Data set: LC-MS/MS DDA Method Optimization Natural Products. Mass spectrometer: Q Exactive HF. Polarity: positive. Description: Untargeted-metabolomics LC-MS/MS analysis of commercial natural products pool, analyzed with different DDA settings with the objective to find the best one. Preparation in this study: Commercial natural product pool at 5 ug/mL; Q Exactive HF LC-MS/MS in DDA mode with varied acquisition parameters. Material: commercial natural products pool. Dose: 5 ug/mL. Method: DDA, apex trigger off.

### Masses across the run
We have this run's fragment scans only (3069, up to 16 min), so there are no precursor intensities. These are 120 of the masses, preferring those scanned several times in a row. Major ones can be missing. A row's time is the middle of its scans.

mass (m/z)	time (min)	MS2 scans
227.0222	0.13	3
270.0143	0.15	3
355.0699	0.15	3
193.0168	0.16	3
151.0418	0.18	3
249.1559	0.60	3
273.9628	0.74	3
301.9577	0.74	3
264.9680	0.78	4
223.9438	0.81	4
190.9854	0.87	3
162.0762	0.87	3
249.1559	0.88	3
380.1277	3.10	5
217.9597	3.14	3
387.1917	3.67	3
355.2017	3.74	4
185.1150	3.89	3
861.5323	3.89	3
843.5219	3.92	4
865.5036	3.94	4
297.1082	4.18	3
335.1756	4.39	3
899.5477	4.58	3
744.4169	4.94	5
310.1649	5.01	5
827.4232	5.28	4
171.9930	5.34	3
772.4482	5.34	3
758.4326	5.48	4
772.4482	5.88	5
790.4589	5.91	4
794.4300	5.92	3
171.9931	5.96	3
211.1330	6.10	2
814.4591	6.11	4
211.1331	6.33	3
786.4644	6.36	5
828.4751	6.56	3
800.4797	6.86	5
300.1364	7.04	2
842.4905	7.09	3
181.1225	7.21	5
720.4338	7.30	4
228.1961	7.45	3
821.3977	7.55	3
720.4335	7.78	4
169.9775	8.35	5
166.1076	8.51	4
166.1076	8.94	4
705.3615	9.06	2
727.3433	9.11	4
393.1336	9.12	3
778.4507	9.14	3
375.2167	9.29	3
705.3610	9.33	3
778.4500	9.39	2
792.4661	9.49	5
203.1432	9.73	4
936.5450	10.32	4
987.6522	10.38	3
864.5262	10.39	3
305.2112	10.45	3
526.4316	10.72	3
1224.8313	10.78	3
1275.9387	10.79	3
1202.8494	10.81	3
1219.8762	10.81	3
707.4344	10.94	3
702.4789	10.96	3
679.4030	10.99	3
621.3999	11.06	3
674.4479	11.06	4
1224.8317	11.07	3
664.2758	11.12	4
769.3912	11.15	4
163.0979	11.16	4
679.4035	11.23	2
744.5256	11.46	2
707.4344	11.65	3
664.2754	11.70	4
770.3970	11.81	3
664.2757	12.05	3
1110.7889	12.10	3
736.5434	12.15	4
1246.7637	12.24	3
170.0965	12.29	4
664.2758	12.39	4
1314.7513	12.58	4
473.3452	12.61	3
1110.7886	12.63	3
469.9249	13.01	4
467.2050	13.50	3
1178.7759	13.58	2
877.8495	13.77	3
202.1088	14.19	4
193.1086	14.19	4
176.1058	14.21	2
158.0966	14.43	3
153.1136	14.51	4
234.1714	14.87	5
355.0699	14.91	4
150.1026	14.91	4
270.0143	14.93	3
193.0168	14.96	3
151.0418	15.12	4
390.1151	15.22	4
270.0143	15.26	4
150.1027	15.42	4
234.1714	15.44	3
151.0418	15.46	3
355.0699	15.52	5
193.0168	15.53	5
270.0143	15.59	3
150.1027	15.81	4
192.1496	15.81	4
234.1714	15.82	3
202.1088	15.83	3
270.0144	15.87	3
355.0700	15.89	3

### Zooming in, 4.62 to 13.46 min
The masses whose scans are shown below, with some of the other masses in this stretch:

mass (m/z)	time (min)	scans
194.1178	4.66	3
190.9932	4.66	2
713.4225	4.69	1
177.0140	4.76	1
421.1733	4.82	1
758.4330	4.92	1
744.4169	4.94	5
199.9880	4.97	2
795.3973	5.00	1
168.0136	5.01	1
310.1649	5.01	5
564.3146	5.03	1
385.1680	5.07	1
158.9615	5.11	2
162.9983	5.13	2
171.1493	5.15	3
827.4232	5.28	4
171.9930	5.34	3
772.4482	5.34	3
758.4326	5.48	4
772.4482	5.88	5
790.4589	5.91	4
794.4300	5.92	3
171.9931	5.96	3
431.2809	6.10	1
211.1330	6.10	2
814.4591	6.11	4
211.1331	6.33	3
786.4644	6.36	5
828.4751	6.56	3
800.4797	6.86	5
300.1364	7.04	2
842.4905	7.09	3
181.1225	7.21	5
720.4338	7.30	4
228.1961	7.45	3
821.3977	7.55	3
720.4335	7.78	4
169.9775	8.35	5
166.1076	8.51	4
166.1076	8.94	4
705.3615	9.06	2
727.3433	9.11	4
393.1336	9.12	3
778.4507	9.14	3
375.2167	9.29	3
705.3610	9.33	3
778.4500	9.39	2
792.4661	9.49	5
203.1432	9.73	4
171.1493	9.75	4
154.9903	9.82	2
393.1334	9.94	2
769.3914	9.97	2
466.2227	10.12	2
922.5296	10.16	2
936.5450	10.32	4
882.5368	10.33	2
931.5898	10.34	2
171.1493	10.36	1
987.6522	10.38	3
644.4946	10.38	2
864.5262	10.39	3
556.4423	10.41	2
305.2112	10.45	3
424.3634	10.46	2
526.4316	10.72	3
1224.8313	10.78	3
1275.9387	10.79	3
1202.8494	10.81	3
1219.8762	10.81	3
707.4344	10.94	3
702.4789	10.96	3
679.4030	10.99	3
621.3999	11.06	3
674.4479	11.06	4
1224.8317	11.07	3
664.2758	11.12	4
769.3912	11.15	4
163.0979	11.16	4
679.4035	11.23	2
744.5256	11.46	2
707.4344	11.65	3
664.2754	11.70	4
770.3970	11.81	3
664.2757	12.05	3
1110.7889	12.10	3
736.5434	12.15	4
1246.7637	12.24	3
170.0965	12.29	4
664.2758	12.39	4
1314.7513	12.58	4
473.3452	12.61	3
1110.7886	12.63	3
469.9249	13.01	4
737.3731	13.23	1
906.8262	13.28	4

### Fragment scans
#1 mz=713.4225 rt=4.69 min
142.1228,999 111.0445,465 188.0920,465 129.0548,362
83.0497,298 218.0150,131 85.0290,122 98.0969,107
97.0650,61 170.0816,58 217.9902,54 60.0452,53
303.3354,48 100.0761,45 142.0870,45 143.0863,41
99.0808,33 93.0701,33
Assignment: Best ion formula, uncertain: C36H61N2O12+. Confidence 0.77.
Assigned peaks: m/z 60.0452 C2H6NO+; m/z 83.0497 C5H7O+; m/z 85.0290 C4H5O2+; m/z 97.0650 C6H9O+; m/z 98.0969 C6H12N+; m/z 100.0761 C5H10NO+; m/z 111.0445 C6H7O2+; m/z 129.0548 C6H9O3+; m/z 142.0870 C7H12NO2+; m/z 142.1228 C8H16NO+; m/z 143.0863 C11H11+; m/z 170.0816 C8H12NO3+; m/z 188.0920 C8H14NO4+

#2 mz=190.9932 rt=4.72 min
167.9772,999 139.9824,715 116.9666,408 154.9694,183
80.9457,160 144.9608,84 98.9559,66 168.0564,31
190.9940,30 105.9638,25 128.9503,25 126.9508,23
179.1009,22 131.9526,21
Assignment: Likely inorganic or metal-containing ion. Confidence 0.80.

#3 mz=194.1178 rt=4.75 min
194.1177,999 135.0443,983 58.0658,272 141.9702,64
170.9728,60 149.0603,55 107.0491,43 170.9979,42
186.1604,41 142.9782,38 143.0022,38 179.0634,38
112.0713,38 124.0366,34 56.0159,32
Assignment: Likely formula C11H15NO2 ([M+H]+, ion C11H16NO2+). This scan alone may not settle the call. Confidence 0.85.
Assigned peaks: m/z 58.0658 C3H8N+; m/z 107.0491 C7H7O+; m/z 135.0443 C8H7O2+; m/z 149.0603 C9H9O2+; m/z 194.1177 C11H16NO2+ (precursor)
Chance of each structure for C11H15NO2 [M+H]+: 1,3-Benzodioxolylbutanamine, CCC(N)Cc1ccc2c(c1)OCO2 (0.09); CNC(C)Cc1cccc(C(=O)O)c1 (in silico) (0.06); something else (0.85)

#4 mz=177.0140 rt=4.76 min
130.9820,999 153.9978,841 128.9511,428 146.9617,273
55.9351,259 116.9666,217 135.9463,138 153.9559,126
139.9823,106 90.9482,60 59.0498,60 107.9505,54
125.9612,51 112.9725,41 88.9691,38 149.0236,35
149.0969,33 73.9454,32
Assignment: Likely inorganic or metal-containing ion. Confidence 0.80.

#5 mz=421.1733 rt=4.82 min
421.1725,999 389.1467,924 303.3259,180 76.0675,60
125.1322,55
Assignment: Best ion formula, uncertain: C22H26N2NaO5+. This ion alone may not settle the call. Confidence 0.87.
Assigned peaks: m/z 125.1322 C9H17+; m/z 389.1467 C21H22N2NaO4+; m/z 421.1725 C22H26N2NaO5+ (precursor)

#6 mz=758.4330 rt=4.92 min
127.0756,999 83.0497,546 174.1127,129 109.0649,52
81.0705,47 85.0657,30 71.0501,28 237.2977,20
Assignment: Likely formula C38H63NO14 ([M+H]+, ion C38H64NO14+). Confidence 0.97.
Assigned peaks: m/z 81.0705 C6H9+; m/z 83.0497 C5H7O+; m/z 109.0649 C7H9O+; m/z 127.0756 C7H11O2+; m/z 174.1127 C8H16NO3+
Chance of each structure for C38H63NO14 [M+H]+: Leucomycin A7, CCC(=O)OC1C(C)OC(OC2C(C)OC(OC3C(CC=O)CC(C)C(O)C=CC=CCC(C)OC(=O)CC(O)C3OC)C(O)C2N(C)C)CC1(C)O (0.16); CCC(=O)OC1C=CC=CCC(C)OC(=O)CC(O)C(OC)C(OC2OC(C)C(OC3CC(C)(O)C(O)C(C)O3)C(N(C)C)C2O)C(CC=O)CC1C (0.03); something else (0.81)

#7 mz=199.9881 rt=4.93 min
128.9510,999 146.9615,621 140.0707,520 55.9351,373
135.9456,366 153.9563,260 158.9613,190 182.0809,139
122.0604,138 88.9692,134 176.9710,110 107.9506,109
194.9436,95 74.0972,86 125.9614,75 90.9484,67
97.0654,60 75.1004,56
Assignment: Likely inorganic or metal-containing ion. Confidence 0.80.

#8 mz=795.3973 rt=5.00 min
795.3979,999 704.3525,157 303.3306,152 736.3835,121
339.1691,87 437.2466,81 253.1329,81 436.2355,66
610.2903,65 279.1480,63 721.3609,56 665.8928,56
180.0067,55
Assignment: Best ion formula, uncertain: C45H55N4O9+. This scan alone may not settle the call.

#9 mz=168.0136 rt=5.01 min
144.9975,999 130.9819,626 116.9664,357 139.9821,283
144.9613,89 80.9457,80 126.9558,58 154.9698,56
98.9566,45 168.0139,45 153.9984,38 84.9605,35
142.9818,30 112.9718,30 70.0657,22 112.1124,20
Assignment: Likely inorganic or metal-containing ion. Confidence 0.80.

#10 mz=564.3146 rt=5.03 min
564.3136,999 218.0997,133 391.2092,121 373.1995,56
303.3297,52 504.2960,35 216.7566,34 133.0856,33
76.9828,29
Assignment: Best ion formula, uncertain: C28H47NNaO9+. Confidence 0.85.
Assigned peaks: m/z 133.0856 C6H13O3+; m/z 218.0997 C7H17NNaO5+; m/z 373.1995 C20H30NaO5+; m/z 391.2092 C20H32NaO6+; m/z 504.2960 C28H42NO7+; m/z 564.3136 C28H47NNaO9+ (precursor)

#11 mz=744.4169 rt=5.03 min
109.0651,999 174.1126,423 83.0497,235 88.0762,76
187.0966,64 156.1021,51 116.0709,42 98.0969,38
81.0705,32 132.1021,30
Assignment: Tentatively Leucomycin A9, COC1C(O)CC(=O)OC(C)CC=CC=CC(O)C(C)CC(CC=O)C1OC1OC(C)C(OC2CC(C)(O)C(OC(C)=O)C(C)O2)C(N(C)C)C1O (C37H61NO14, [M+H]+). Confidence 0.69. Class: Organooxygen compounds.
Assigned peaks: m/z 83.0497 C5H7O+; m/z 88.0762 C4H10NO+; m/z 109.0651 C7H9O+; m/z 116.0709 C5H10NO2+; m/z 156.1021 C8H14NO2+; m/z 174.1126 C8H16NO3+; m/z 187.0966 C9H15O4+
Chance of each structure for C37H61NO14 [M+H]+: Leucomycin A9, COC1C(O)CC(=O)OC(C)CC=CC=CC(O)C(C)CC(CC=O)C1OC1OC(C)C(OC2CC(C)(O)C(OC(C)=O)C(C)O2)C(N(C)C)C1O (0.69); COC1C(OC(C)=O)CC(=O)OC(C)CC=CC=CC(O)C(C)CC(CC=O)C1OC1OC(C)C(OC2CC(C)(O)C(O)C(C)O2)C(N(C)C)C1O (0.04); something else (0.27)

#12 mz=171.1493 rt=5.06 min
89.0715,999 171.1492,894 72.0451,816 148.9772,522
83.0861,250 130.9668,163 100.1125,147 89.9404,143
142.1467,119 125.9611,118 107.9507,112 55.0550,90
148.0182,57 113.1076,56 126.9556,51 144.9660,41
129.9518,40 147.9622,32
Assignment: Likely formula C9H18N2O ([M+H]+, ion C9H19N2O+). Confidence 0.87.
Assigned peaks: m/z 55.0550 C4H7+; m/z 72.0451 C3H6NO+; m/z 83.0861 C6H11+; m/z 89.0715 C3H9N2O+; m/z 100.1125 C6H14N+; m/z 113.1076 C6H13N2+; m/z 171.1492 C9H19N2O+ (precursor)
Chance of each structure for C9H18N2O [M+H]+: 3-Cyclohexyl-1,1-dimethylurea, CN(C)C(=O)NC1CCCCC1 (0.49); something else (0.51)

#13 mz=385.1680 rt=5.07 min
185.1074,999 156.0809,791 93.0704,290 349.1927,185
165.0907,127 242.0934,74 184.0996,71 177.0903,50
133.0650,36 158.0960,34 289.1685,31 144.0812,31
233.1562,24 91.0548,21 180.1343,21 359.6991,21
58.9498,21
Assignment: Best ion formula, uncertain: C22H26ClN2O2+. Confidence 0.50.
Assigned peaks: m/z 93.0704 C7H9+; m/z 156.0809 C11H10N+; m/z 165.0907 C10H13O2+; m/z 185.1074 C12H13N2+

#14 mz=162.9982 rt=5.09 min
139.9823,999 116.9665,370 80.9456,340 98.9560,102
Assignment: Likely inorganic or metal-containing ion. Confidence 0.80.

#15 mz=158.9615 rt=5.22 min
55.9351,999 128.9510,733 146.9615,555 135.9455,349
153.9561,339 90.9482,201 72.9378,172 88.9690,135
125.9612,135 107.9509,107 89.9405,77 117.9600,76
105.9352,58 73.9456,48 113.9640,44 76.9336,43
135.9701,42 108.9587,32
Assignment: Likely salt cluster ion. Confidence 0.80.

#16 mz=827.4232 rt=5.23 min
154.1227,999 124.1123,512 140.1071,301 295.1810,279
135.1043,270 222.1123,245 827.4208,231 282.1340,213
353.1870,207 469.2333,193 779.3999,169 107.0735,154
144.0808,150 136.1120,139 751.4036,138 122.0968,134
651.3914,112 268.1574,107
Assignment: Likely formula C46H58N4O10 ([M+H]+, ion C46H59N4O10+). Confidence 0.86.
Assigned peaks: m/z 107.0735 C7H9N+•; m/z 122.0968 C8H12N+; m/z 124.1123 C8H14N+; m/z 135.1043 C9H13N+•; m/z 136.1120 C9H14N+; m/z 140.1071 C8H14NO+; m/z 144.0808 C10H10N+; m/z 154.1227 C9H16NO+; m/z 222.1123 C12H16NO3+; m/z 268.1574 C17H20N2O+•; m/z 282.1340 C14H20NO5+; m/z 295.1810 C19H23N2O+; m/z 353.1870 C21H25N2O3+; m/z 469.2333 C26H33N2O6+; m/z 651.3914 C40H51N4O4+; m/z 827.4208 C46H59N4O10+ (precursor)
Chance of each structure for C46H58N4O10 [M+H]+: CCC1(O)CC2CN(CCc3c([nH]c4ccccc34)C(C(=O)OC)(c3cc4c(cc3OC)N(C)C3C(O)(C(=O)OC)C(OC(C)=O)C5(CC)C=CC[N+]6([O-])CCC43C56)C2)C1 (0.10); CCC1(O)CC2CC(C(=O)OC)(c3cc4c(cc3OC)N(C)C3C(O)(C(=O)OC)C(OC(C)=O)C5(CC)C=CCN6CCC43C65)c3[nH]c4ccccc4c3CC[N+]([O-])(C2)C1 (0.07); CCC1(O)CC2CN(CCc3c([nH]c4ccccc34)C(C(=O)OC)(c3cc4c(cc3OC)N(C)C3C(O)(C(=O)OC)C(OC(=O)CO)C5(CC)C=CCN6CCC43C65)C2)C1 (0.07); something else (0.76)

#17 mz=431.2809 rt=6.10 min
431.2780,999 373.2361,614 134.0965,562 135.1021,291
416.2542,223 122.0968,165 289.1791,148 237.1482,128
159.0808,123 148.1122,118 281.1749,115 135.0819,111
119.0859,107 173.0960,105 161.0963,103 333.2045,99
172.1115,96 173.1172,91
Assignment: Small ions: 173.1172 C9H17O3+, 173.0960 C12H13O+, 148.1122 C10H14N+, 135.1021 C6H15O3+, 134.0965 C9H12N+, 122.0968 C8H12N+, 119.0859 C9H11+. No confident formula. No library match.

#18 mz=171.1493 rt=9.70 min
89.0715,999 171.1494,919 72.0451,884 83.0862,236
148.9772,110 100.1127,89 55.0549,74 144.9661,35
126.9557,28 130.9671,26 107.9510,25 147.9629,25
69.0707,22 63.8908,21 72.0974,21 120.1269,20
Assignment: Likely formula C9H18N2O ([M+H]+, ion C9H19N2O+). Confidence 0.89.
Assigned peaks: m/z 55.0549 C4H7+; m/z 72.0451 C3H6NO+; m/z 83.0862 C6H11+; m/z 89.0715 C3H9N2O+; m/z 100.1127 C6H14N+; m/z 171.1494 C9H19N2O+ (precursor)
Chance of each structure for C9H18N2O [M+H]+: 3-Cyclohexyl-1,1-dimethylurea, CN(C)C(=O)NC1CCCCC1 (0.15); something else (0.85)

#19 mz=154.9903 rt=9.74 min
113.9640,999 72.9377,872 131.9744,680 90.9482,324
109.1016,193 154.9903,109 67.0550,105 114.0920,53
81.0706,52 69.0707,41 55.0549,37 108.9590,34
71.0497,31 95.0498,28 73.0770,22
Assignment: Likely inorganic or metal-containing ion. Confidence 0.80.

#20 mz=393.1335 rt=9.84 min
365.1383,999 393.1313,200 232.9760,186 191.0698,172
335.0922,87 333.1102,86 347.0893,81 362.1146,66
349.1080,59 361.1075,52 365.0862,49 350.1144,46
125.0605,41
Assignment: Likely formula C23H22O7 ([M+H-H2O]+, ion C23H21O6+). Confidence 0.96. Class: Isoflavonoids.
Assigned peaks: m/z 125.0605 C7H9O2+; m/z 191.0698 C11H11O3+; m/z 335.0922 C20H15O5+; m/z 349.1080 C21H17O5+; m/z 361.1075 C22H17O5+; m/z 365.1383 C22H21O5+; m/z 393.1313 C23H21O6+ (precursor)
Chance of each structure for C23H22O7 [M+H-H2O]+: Sarcolobine, COc1cc2c(cc1OC)C1(O)C(=O)c3ccc4c(c3OC1CO2)C1C(O4)C1(C)C (0.15); [IIN-based: Match], C=C(C)C1Cc2c(ccc3c2OC2COc4cc(OC)c(OC)cc4C2(O)C3=O)O1 (0.11); something else (0.74)

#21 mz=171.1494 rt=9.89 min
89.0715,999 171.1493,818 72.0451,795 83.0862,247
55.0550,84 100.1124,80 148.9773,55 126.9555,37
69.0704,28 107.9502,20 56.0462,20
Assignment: Likely formula C9H18N2O ([M+H]+, ion C9H19N2O+). Confidence 0.90.
Assigned peaks: m/z 55.0550 C4H7+; m/z 72.0451 C3H6NO+; m/z 83.0862 C6H11+; m/z 89.0715 C3H9N2O+; m/z 100.1124 C6H14N+; m/z 171.1493 C9H19N2O+ (precursor)
Chance of each structure for C9H18N2O [M+H]+: 3-Cyclohexyl-1,1-dimethylurea, CN(C)C(=O)NC1CCCCC1 (0.15); something else (0.85)

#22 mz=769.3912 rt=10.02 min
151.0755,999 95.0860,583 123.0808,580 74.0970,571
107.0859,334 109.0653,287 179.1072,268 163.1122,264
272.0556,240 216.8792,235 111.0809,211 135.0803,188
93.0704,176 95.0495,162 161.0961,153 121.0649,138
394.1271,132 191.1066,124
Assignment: Likely formula C41H56N2O12 ([M+H]+, ion C41H57N2O12+). Confidence 0.86.
Assigned peaks: m/z 74.0970 C4H12N+; m/z 93.0704 C7H9+; m/z 95.0495 C6H7O+; m/z 95.0860 C7H11+; m/z 107.0859 C8H11+; m/z 109.0653 C7H9O+; m/z 111.0809 C7H11O+; m/z 121.0649 C8H9O+; m/z 123.0808 C8H11O+; m/z 135.0803 C9H11O+; m/z 151.0755 C9H11O2+; m/z 161.0961 C11H13O+; m/z 163.1122 C11H15O+; m/z 179.1072 C11H15O2+; m/z 191.1066 C12H15O2+; m/z 272.0556 C14H10NO5+; m/z 394.1271 C19H22O9+•
Chance of each structure for C41H56N2O12 [M+H]+: CCN(CC)C(=O)COc1cc2c(O)c3c(O)c(C)c4c(c13)C(=O)C(C)(OC=CC(OC)C(C)C(O)C(C)C(O)C(C)C(O)C(C)C=CC=C(C)C(=O)N2)O4 (0.29); CCCNCc1c2c(O)c3c(O)c(C)c4c(c3c1O)C(=O)C(C)(OC=CC(OC)C(C)C(OC(C)=O)C(C)C(O)C(C)C(O)C(C)C=CC=C(C)C(=O)N2)O4 (0.07); something else (0.64)

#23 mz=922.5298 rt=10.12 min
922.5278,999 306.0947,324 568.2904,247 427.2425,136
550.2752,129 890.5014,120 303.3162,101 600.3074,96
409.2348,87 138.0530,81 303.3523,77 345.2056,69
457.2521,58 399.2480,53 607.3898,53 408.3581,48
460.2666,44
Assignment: Tentatively COC1CC2CCC(C)C(O)(O2)C(=O)C(=O)N2CCCC2C(=O)OC(C(C)CC2CCC(O)C(OC)C2)CC(=O)C(C)C=C(C)C(O)C(OC)C(=O)C(C)CC(C)C=CC=CC=C1C (C50H77NO13, [M+Na]+). Confidence 0.55.
Assigned peaks: m/z 138.0530 C5H9NNaO2+; m/z 306.0947 C13H17NNaO6+; m/z 345.2056 C21H29O4+; m/z 409.2348 C24H34NaO4+; m/z 427.2425 C33H31+; m/z 460.2666 C24H39NNaO6+; m/z 550.2752 C27H43NaO10+•; m/z 600.3074 C35H45NaO7+•; m/z 890.5014 C49H73NNaO12+; m/z 922.5278 C50H77NNaO13+ (precursor)
Chance of each structure for C50H77NO13 [M+Na]+: COC1CC2CCC(C)C(O)(O2)C(=O)C(=O)N2CCCC2C(=O)OC(C(C)CC2CCC(O)C(OC)C2)CC(=O)C(C)C=C(C)C(O)C(OC)C(=O)C(C)CC(C)C=CC=CC=C1C (0.55); something else (0.45)

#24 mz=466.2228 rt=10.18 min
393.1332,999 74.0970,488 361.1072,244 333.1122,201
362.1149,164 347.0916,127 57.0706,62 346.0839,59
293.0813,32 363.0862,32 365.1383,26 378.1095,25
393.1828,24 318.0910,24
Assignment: Likely formula C27H31NO6 ([M+H]+, ion C27H32NO6+). Confidence 0.89.
Assigned peaks: m/z 57.0706 C4H9+; m/z 74.0970 C4H12N+; m/z 333.1122 C21H17O4+; m/z 362.1149 C22H18O5+•; m/z 393.1332 C23H21O6+

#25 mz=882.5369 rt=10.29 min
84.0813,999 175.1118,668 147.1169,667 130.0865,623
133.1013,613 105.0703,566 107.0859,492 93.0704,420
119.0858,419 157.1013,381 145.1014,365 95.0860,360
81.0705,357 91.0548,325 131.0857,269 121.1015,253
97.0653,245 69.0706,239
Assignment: Best ion formula, uncertain: C50H76NO12+. Confidence 0.81.
Assigned peaks: m/z 69.0706 C5H9+; m/z 81.0705 C6H9+; m/z 84.0813 C5H10N+; m/z 91.0548 C7H7+; m/z 93.0704 C7H9+; m/z 95.0860 C7H11+; m/z 97.0653 C6H9O+; m/z 105.0703 C8H9+; m/z 107.0859 C8H11+; m/z 119.0858 C9H11+; m/z 121.1015 C9H13+; m/z 130.0865 C6H12NO2+; m/z 131.0857 C10H11+; m/z 133.1013 C10H13+; m/z 145.1014 C11H13+; m/z 147.1169 C11H15+; m/z 157.1013 C12H13+; m/z 175.1118 C12H15O+
Chance of each structure: COC1CC(CC(C)C2CC(=O)C(C)=CC(C)C(O)C(OC)C(=O)C(C)CC(C)C=CC=CC=C(C)C(O)CC3CCC(C)C(O)(O3)C(=O)C(=O)N3CCCCC3C(=O)O2)CCC1O as [M+H-H2O]+ (0.18); COC1CC(CC(C)C2CC(=O)C(C)C=C(C)C(O)C(OC)C(=O)C(C)CC(C)C=CC=CC=C(C)C=CC3CCC(C)C(O)(O3)C(=O)C(=O)N3CCCCC3C(=O)O2)CCC1O as [M+H]+ (0.05); 41-O-demethylrapamycin, COC1CC2CCC(C)C(O)(O2)C(=O)C(=O)N2CCCCC2C(=O)OC(C(C)CC2CCC(O)C(O)C2)CC(=O)C(C)C=C(C)C(O)C(OC)C(=O)C(C)CC(C)C=CC=CC=C1C as [M+H-H2O]+ (0.03); something else (0.74)

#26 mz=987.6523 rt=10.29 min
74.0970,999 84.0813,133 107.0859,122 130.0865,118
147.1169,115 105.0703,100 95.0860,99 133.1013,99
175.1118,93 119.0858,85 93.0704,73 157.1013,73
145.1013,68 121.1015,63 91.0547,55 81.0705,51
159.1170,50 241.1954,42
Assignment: Tentatively CCOC1CCC(CC(C)C2CC(=O)C(C)C=C(C)C(OCC)C(OC)C(=O)C(C)CC(C)C=CC=CC=C(C)C(OC)CC3CCC(C)C(O)(O3)C(=O)C(=O)N3CCCCC3C(=O)O2)CC1OC or a related isomer (C55H87NO13, [M+NH4]+). Confidence 0.52.
Assigned peaks: m/z 74.0970 C4H12N+; m/z 81.0705 C6H9+; m/z 84.0813 C5H10N+; m/z 91.0547 C7H7+; m/z 93.0704 C7H9+; m/z 95.0860 C7H11+; m/z 105.0703 C8H9+; m/z 107.0859 C8H11+; m/z 119.0858 C9H11+; m/z 121.1015 C9H13+; m/z 130.0865 C6H12NO2+; m/z 133.1013 C10H13+; m/z 145.1013 C11H13+; m/z 147.1169 C11H15+; m/z 157.1013 C12H13+; m/z 159.1170 C12H15+; m/z 175.1118 C12H15O+; m/z 241.1954 C18H25+
Chance of each structure for C55H87NO13 [M+NH4]+: CCCCOC1CCC(CC(C)C2CC(=O)C(C)C=C(C)C(O)C(OC)C(=O)C(C)CC(C)C=CC=CC=C(C)C(OC)CC3CCC(C)C(O)(O3)C(=O)C(=O)N3CCCCC3C(=O)O2)CC1OC (0.06); CCOC1CCC(CC(C)C2CC(=O)C(C)C=C(C)C(OCC)C(OC)C(=O)C(C)CC(C)C=CC=CC=C(C)C(OC)CC3CCC(C)C(O)(O3)C(=O)C(=O)N3CCCCC3C(=O)O2)CC1OC (0.06); C=C1C(C)CC(C)C=CC=CC=C(C)C(OC)CC2CCC(C)C(O)(O2)C(=O)C(=O)N2CCCCC2C(=O)OC(C(C)CC2CCC(OCCOC)C(OC)C2)CC(=O)C(C)C=C(C)C(O)C1OC (0.05); CCCOC1CCC(CC(C)C2CC(=O)C(C)C=C(C)C(OC)C(OC)C(=O)C(C)CC(C)C=CC=CC=C(C)C(OC)CC3CCC(C)C(O)(O3)C(=O)C(=O)N3CCCCC3C(=O)O2)CC1OC (0.04); something else (0.79)

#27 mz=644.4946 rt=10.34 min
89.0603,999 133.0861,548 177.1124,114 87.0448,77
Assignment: Likely formula C32H66O11 ([M+NH4]+, ion C32H70NO11+). Confidence 0.89. Class: Organooxygen compounds.
Assigned peaks: m/z 87.0448 C4H7O2+; m/z 89.0603 C4H9O2+; m/z 133.0861 C6H13O3+; m/z 177.1124 C8H17O4+
Chance of each structure for C32H66O11 [M+NH4]+: CCCCCCCCCCCCOCCOCCOCCOCCOCCOCCOCCOCCOCCOCCO (0.37); CC(C)CC(C)CC(CC(C)C)OCCOCCOCCOCCOCCOCCOCCOCCOCCOCCO (0.06); CCCCCCCCCCC(C)OCCOCCOCCOCCOCCOCCOCCOCCOCCOCCO (in silico) (0.04); something else (0.53)

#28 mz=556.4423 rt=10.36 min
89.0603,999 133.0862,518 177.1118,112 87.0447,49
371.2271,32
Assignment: Likely Octaethylene glycol monododecyl ether, CCCCCCCCCCCCOCCOCCOCCOCCOCCOCCOCCOCCO or a close isomer (C28H58O9, [M+NH4]+). Confidence 0.71. Class: Organooxygen compounds.
Assigned peaks: m/z 87.0447 C4H7O2+; m/z 89.0603 C4H9O2+; m/z 133.0862 C6H13O3+; m/z 177.1118 C8H17O4+

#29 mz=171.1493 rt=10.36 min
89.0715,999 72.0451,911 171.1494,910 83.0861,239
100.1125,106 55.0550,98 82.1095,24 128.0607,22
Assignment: Likely formula C9H18N2O ([M+H]+, ion C9H19N2O+). Confidence 0.90.
Assigned peaks: m/z 55.0550 C4H7+; m/z 72.0451 C3H6NO+; m/z 83.0861 C6H11+; m/z 89.0715 C3H9N2O+; m/z 100.1125 C6H14N+; m/z 171.1494 C9H19N2O+ (precursor)
Chance of each structure for C9H18N2O [M+H]+: 3-Cyclohexyl-1,1-dimethylurea, CN(C)C(=O)NC1CCCCC1 (0.15); something else (0.85)

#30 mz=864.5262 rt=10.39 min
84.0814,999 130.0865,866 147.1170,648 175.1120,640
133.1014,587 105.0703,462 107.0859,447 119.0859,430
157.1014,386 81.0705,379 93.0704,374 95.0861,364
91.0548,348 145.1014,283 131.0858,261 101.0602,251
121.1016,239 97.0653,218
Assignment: Best ion formula, uncertain: C50H74NO11+. Confidence 0.69.
Assigned peaks: m/z 81.0705 C6H9+; m/z 84.0814 C5H10N+; m/z 91.0548 C7H7+; m/z 93.0704 C7H9+; m/z 95.0861 C7H11+; m/z 97.0653 C6H9O+; m/z 101.0602 C5H9O2+; m/z 105.0703 C8H9+; m/z 107.0859 C8H11+; m/z 119.0859 C9H11+; m/z 121.1016 C9H13+; m/z 130.0865 C6H12NO2+; m/z 131.0858 C10H11+; m/z 133.1014 C10H13+; m/z 145.1014 C11H13+; m/z 147.1170 C11H15+; m/z 157.1014 C12H13+; m/z 175.1120 C12H15O+
Chance of each structure for C50H77NO13 [M+H-2H2O]+: COC1CC(CC(C)C2CC(=O)C(C)C=C(C)C(O)C(OC)C(=O)C(C)CC(C)C=CC=CC=C(C)C(O)CC3CCC(C)C(O)(O3)C(=O)C(=O)N3CCCCC3C(=O)O2)CCC1O (0.17); 41-O-demethylrapamycin, COC1CC2CCC(C)C(O)(O2)C(=O)C(=O)N2CCCCC2C(=O)OC(C(C)CC2CCC(O)C(O)C2)CC(=O)C(C)C=C(C)C(O)C(OC)C(=O)C(C)CC(C)C=CC=CC=C1C (0.03); something else (0.80)

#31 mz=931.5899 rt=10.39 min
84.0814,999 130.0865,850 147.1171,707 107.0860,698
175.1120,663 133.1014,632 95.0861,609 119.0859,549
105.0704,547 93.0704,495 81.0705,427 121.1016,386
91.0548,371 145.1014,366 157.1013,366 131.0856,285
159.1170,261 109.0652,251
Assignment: Likely Rapamycin, COC1CC2CCC(C)C(O)(O2)C(=O)C(=O)N2CCCCC2C(=O)OC(C(C)CC2CCC(O)C(OC)C2)CC(=O)C(C)C=C(C)C(O)C(OC)C(=O)C(C)CC(C)C=CC=CC=C1C (C51H79NO13, [M+NH4]+). Confidence 0.78. Class: Peptidomimetics.
Assigned peaks: m/z 81.0705 C6H9+; m/z 84.0814 C5H10N+ tetrahydropyridinium (piperidine type); m/z 91.0548 C7H7+; m/z 93.0704 C7H9+; m/z 95.0861 C7H11+; m/z 105.0704 C8H9+; m/z 107.0860 C8H11+; m/z 109.0652 C7H9O+; m/z 119.0859 C9H11+; m/z 121.1016 C9H13+; m/z 130.0865 C6H12NO2+; m/z 131.0856 C10H11+; m/z 133.1014 C10H13+; m/z 145.1014 C11H13+; m/z 147.1171 C11H15+; m/z 157.1013 C12H13+; m/z 159.1170 C12H15+; m/z 175.1120 C12H15O+
Chance of each structure for C51H79NO13 [M+NH4]+: Rapamycin, COC1CC2CCC(C)C(O)(O2)C(=O)C(=O)N2CCCCC2C(=O)OC(C(C)CC2CCC(O)C(OC)C2)CC(=O)C(C)C=C(C)C(O)C(OC)C(=O)C(C)CC(C)C=CC=CC=C1C (0.78); Seco Rapamycin, COC(CC1CCC(C)C(O)(C(=O)C(=O)N2CCCCC2C(=O)O)O1)C(C)=CC=CC=CC(C)CC(C)C(=O)C(OC)C(O)C(C)=CC(C)C(=O)C=CC(C)CC1CCC(O)C(OC)C1 (0.04); something else (0.18)

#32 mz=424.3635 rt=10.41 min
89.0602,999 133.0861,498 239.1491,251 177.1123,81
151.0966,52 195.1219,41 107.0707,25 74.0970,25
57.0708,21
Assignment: Likely Laureth-5, CCCCCCCCCCCCOCCOCCOCCOCCOCCO or a close isomer (C22H46O6, [M+NH4]+). Confidence 0.77. Class: Organooxygen compounds.
Assigned peaks: m/z 151.0966 C6H15O4+; m/z 239.1491 C10H23O6+
Chance of each structure for C22H46O6 [M+NH4]+: Laureth-5, CCCCCCCCCCCCOCCOCCOCCOCCOCCO (0.49); CCCCCCCCCCC(C)OCCOCCOCCOCCOCCO (0.17); CCCCCCCCCC(CC)OCCOCCOCCOCCOCCO (0.09); CCCCCCCC(CCCC)OCCOCCOCCOCCOCCO (0.04); something else (0.21)

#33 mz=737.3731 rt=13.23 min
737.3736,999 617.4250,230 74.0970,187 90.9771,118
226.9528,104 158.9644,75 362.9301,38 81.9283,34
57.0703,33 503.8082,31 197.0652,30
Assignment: Small ions: 74.0970 C4H12N+, 57.0703 C4H9+. No confident formula. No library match.

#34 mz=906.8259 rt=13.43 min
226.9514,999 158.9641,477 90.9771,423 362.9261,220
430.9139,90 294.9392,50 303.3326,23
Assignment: Likely salt cluster ion. This scan alone may not settle the call. Confidence 0.88.

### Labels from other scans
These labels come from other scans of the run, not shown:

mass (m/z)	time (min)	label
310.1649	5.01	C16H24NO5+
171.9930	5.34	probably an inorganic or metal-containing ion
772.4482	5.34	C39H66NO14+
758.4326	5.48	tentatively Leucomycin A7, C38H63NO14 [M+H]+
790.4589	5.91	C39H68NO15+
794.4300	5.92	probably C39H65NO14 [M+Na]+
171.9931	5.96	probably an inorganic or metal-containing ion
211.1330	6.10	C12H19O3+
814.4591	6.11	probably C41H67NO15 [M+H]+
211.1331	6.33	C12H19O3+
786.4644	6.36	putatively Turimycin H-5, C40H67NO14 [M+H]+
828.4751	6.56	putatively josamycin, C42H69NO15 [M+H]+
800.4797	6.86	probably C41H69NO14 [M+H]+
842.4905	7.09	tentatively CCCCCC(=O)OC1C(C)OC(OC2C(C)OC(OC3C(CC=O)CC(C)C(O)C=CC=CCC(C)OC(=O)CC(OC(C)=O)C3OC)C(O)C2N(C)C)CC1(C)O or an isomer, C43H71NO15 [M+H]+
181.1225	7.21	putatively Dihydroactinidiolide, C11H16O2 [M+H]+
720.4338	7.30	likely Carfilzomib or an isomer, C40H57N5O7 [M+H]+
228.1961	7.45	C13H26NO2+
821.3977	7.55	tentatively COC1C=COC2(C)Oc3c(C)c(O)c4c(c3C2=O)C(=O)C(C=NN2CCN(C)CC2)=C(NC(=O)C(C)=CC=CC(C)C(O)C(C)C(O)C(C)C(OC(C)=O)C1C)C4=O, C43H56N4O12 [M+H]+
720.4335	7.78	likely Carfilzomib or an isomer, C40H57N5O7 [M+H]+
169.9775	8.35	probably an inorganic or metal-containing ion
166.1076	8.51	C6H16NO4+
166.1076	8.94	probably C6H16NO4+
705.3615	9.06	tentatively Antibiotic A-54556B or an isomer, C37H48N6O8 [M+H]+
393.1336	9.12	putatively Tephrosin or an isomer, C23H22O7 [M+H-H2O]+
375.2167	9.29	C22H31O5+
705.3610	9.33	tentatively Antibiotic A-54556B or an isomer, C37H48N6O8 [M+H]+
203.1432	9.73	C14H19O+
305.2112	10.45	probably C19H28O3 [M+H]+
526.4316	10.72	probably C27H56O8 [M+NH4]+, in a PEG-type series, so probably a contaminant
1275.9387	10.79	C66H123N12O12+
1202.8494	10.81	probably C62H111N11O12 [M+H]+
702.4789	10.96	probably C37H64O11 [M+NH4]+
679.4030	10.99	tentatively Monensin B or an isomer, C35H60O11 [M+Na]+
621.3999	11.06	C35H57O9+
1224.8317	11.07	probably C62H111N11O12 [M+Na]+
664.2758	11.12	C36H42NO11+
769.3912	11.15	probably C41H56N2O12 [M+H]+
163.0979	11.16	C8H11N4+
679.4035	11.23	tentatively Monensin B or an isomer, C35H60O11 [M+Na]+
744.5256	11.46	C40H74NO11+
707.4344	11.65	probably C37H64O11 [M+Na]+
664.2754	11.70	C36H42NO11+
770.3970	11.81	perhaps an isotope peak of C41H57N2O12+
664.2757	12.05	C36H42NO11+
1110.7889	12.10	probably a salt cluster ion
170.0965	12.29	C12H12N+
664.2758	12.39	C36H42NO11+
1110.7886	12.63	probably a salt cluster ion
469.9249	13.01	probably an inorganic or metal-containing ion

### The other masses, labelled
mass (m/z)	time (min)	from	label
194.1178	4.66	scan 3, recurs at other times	probably C11H15NO2 [M+H]+ (perhaps background, or a peak's tail)
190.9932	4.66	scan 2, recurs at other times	probably an inorganic or metal-containing ion (perhaps background, or a peak's tail)
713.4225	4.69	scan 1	tentatively C36H61N2O12+
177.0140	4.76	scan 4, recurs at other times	probably an inorganic or metal-containing ion (perhaps background, or a peak's tail)
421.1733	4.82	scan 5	tentatively C22H26N2NaO5+
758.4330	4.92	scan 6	probably C38H63NO14 [M+H]+
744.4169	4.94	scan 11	tentatively Leucomycin A9, C37H61NO14 [M+H]+
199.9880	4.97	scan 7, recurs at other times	probably an inorganic or metal-containing ion (perhaps background, or a peak's tail)
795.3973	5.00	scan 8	tentatively C45H55N4O9+
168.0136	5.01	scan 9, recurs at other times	probably an inorganic or metal-containing ion (perhaps background, or a peak's tail)
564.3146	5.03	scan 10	tentatively C28H47NNaO9+
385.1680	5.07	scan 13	tentatively C22H26ClN2O2+
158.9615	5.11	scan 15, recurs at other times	probably a salt cluster ion (perhaps background, or a peak's tail)
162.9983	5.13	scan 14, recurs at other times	probably an inorganic or metal-containing ion (perhaps background, or a peak's tail)
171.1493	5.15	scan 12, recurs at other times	probably C9H18N2O [M+H]+ (perhaps background, or a peak's tail)
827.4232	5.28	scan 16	probably C46H58N4O10 [M+H]+
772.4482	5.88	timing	probably [M+H]+ of the molecule that gives 794.4300 (C39H65NO14)
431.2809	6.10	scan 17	unassigned
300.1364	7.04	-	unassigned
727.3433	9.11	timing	probably [M+Na]+ of the molecule that gives 705.3615 (tentatively Antibiotic A-54556B or an isomer)
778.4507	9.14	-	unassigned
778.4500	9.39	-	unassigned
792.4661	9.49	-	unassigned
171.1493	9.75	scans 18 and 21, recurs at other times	probably C9H18N2O [M+H]+ (perhaps background, or a peak's tail)
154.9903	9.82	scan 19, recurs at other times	probably an inorganic or metal-containing ion (perhaps background, or a peak's tail)
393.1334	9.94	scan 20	probably C23H22O7 [M+H-H2O]+
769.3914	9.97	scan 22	probably C41H56N2O12 [M+H]+
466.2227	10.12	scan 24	probably C27H31NO6 [M+H]+
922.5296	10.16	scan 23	tentatively COC1CC2CCC(C)C(O)(O2)C(=O)C(=O)N2CCCC2C(=O)OC(C(C)CC2CCC(O)C(OC)C2)CC(=O)C(C)C=C(C)C(O)C(OC)C(=O)C(C)CC(C)C=CC=CC=C1C, C50H77NO13 [M+Na]+
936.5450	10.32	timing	probably [M+Na]+ of the molecule that gives 931.5898 (likely Rapamycin)
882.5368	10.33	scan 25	tentatively C50H76NO12+
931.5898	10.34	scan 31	likely Rapamycin, C51H79NO13 [M+NH4]+
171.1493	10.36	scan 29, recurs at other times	probably C9H18N2O [M+H]+ (perhaps background, or a peak's tail)
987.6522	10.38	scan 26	tentatively CCOC1CCC(CC(C)C2CC(=O)C(C)C=C(C)C(OCC)C(OC)C(=O)C(C)CC(C)C=CC=CC=C(C)C(OC)CC3CCC(C)C(O)(O3)C(=O)C(=O)N3CCCCC3C(=O)O2)CC1OC or an isomer, C55H87NO13 [M+NH4]+
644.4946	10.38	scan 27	probably C32H66O11 [M+NH4]+, in a PEG-type series, so probably a contaminant
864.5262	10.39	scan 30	tentatively C50H74NO11+
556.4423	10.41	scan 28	likely Octaethylene glycol monododecyl ether or an isomer, C28H58O9 [M+NH4]+, usually a lab contaminant
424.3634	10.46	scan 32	likely Laureth-5 or an isomer, C22H46O6 [M+NH4]+, usually a lab contaminant
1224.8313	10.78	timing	probably [M+Na]+ of the molecule that gives 1202.8494 (C62H111N11O12)
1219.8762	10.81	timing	probably [M+NH4]+ of the molecule that gives 1202.8494 (C62H111N11O12)
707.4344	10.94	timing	probably [M+Na]+ of the molecule that gives 702.4789 (C37H64O11)
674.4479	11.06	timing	probably [M+NH4]+ of the molecule that gives 679.4030 (tentatively Monensin B or an isomer)
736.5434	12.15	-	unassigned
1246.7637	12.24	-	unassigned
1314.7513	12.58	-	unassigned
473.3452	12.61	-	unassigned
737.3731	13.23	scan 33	unassigned
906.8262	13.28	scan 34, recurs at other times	probably a salt cluster ion (perhaps background, or a peak's tail)

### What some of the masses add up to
- At 5.92 min, 2 masses probably come from one molecule, C39H65NO14: 794.4300 [M+Na]+ and 772.4482 [M+H]+.
- At 9.06 min, 2 masses probably come from one molecule, tentatively Antibiotic A-54556B or an isomer (C37H48N6O8): 705.3615 [M+H]+ and 727.3433 [M+Na]+.
- At 10.34 min, 2 masses probably come from one molecule, likely Rapamycin (C51H79NO13): 931.5898 [M+NH4]+ and 936.5450 [M+Na]+.
- At 10.81 min, 3 masses probably come from one molecule, C62H111N11O12: 1202.8494 [M+H]+, 1224.8313 [M+Na]+ and 1219.8762 [M+NH4]+.
- At 10.96 min, 2 masses probably come from one molecule, C37H64O11: 702.4789 [M+NH4]+ and 707.4344 [M+Na]+.
- At 10.99 min, 2 masses probably come from one molecule, tentatively Monensin B or an isomer (C35H60O11): 679.4030 [M+Na]+ and 674.4479 [M+NH4]+.